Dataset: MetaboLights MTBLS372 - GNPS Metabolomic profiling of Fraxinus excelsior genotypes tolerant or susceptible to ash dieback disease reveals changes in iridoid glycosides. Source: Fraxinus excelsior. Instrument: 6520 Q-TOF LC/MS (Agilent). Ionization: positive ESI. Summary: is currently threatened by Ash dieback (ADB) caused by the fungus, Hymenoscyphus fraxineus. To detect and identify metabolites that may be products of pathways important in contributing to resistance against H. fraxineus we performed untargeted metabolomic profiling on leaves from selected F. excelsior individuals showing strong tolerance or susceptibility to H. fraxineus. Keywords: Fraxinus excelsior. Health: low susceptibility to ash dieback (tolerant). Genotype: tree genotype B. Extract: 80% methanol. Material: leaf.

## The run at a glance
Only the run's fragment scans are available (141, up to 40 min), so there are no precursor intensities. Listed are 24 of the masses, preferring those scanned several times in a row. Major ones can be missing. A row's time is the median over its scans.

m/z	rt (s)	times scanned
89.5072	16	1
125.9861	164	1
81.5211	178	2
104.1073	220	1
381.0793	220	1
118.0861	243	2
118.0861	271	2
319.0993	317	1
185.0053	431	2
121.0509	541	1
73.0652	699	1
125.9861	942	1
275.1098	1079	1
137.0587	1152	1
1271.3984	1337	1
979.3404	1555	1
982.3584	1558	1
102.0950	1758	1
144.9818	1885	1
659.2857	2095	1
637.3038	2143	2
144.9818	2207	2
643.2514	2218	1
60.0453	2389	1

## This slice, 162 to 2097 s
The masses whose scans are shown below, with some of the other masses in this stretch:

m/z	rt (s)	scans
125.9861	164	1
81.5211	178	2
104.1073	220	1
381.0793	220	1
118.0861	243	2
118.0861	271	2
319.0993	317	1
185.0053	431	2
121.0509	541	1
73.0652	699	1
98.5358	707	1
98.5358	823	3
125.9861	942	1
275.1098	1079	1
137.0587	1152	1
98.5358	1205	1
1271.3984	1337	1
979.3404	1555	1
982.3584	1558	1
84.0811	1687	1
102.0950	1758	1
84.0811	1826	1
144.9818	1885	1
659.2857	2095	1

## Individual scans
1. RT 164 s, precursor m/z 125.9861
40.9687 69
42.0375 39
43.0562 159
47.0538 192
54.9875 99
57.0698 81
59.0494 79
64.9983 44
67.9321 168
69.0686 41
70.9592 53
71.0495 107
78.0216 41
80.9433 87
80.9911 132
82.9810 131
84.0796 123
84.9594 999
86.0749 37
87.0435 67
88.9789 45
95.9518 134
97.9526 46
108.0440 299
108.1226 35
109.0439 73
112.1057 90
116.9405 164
Mass differences fit HNCO to 82.9810. Formula: undetermined. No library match.

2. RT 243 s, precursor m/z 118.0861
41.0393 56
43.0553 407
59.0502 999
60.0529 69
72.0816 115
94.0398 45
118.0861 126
Ion formula probably C5H12NO2+. This spectrum alone may not be enough to confirm it.

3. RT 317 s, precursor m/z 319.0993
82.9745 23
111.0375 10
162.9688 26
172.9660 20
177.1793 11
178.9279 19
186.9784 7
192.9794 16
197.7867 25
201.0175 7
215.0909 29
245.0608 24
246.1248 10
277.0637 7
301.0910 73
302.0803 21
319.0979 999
Ion formula probably C11H20NaO9+.

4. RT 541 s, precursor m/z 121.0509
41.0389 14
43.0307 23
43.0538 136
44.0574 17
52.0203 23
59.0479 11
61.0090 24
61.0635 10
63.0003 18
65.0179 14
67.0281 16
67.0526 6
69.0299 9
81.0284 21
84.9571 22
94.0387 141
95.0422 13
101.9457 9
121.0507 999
Ion formula probably C5H5N4+. This spectrum alone may not be enough to confirm it.

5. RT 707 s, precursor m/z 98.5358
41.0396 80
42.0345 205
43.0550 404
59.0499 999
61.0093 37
Formula: undetermined. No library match.

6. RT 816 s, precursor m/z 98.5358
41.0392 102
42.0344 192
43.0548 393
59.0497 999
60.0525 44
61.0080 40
Formula: undetermined. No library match.

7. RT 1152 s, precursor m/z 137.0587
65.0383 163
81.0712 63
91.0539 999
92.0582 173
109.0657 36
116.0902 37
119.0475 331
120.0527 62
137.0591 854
C8H9O2+; most likely C8H8O2 as [M+H]+. No structure assigned.
Peak formulas, by exact mass: 65.0383 = C5H5+ | 91.0539 = C7H7+ | 119.0475 = C8H7O+ | 137.0591 = C8H9O2+ precursor
Possible structures for C8H8O2 [M+H]+ (probability): 16% 3,4-Dihydroxystyrene, C=Cc1ccc(O)c(O)c1 | 4% 2-hydroxy-3-methylcyclohepta-2,4,6-trien-1-one, Cc1ccccc(=O)c1O | 3% 2'-Hydroxyacetophenone, CC(=O)c1ccccc1O | 3% Phenylacetic acid, O=C(O)Cc1ccccc1 | 74% other

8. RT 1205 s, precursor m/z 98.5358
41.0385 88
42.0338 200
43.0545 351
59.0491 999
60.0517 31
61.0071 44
Formula: undetermined. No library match.

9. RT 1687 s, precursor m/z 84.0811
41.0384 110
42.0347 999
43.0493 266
C5H10N+; most likely C5H9N as [M+H]+. No structure assigned. Class: Organonitrogen compounds.
Peak formulas, by exact mass: 41.0384 = C3H5+ | 42.0347 = C2H4N+
Possible structures for C5H9N [M+H]+ (probability): 16% Isovaleronitrile, CC(C)CC#N | 84% other

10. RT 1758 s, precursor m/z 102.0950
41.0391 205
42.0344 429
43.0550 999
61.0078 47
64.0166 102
Formula: undetermined. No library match.

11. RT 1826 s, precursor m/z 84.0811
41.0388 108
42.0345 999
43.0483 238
C5H10N+; most likely C5H9N as [M+H]+. No structure assigned.
Peak formulas, by exact mass: 41.0388 = C3H5+ | 42.0345 = C2H4N+
Possible structures for C5H9N [M+H]+ (probability): 16% Isovaleronitrile, CC(C)CC#N | 84% other

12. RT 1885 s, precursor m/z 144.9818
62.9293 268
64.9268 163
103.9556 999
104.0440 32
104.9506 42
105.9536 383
Likely inorganic or metal-containing ion.

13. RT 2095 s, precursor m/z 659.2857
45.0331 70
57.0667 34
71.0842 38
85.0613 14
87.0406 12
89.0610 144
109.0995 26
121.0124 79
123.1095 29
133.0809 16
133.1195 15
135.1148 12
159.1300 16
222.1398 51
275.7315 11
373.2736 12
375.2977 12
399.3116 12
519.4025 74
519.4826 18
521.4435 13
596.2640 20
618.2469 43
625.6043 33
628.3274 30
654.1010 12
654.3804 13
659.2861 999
Small ions: 71.0842 C5H11+, 45.0331 C2H5O+. Formula: undetermined. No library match.

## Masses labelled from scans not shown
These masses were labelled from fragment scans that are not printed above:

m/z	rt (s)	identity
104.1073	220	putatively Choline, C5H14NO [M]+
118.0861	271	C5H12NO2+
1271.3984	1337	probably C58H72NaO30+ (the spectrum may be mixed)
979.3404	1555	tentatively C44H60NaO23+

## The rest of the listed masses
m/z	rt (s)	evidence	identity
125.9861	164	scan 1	no label
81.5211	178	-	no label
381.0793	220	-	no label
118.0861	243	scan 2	tentatively C5H12NO2+
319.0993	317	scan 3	tentatively C11H20NaO9+
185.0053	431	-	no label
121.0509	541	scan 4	tentatively C5H5N4+
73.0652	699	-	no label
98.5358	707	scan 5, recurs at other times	no label (perhaps background, or a peak's tail)
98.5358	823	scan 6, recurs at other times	no label (perhaps background, or a peak's tail)
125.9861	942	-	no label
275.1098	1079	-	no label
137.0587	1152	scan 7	probably C8H8O2 [M+H]+
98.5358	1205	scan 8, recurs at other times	no label (perhaps background, or a peak's tail)
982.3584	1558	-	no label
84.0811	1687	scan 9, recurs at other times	probably C5H9N [M+H]+ (perhaps background, or a peak's tail)
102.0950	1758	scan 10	no label
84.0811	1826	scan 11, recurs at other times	probably C5H9N [M+H]+ (perhaps background, or a peak's tail)
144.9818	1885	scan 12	probably an inorganic or metal-containing ion
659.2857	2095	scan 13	no label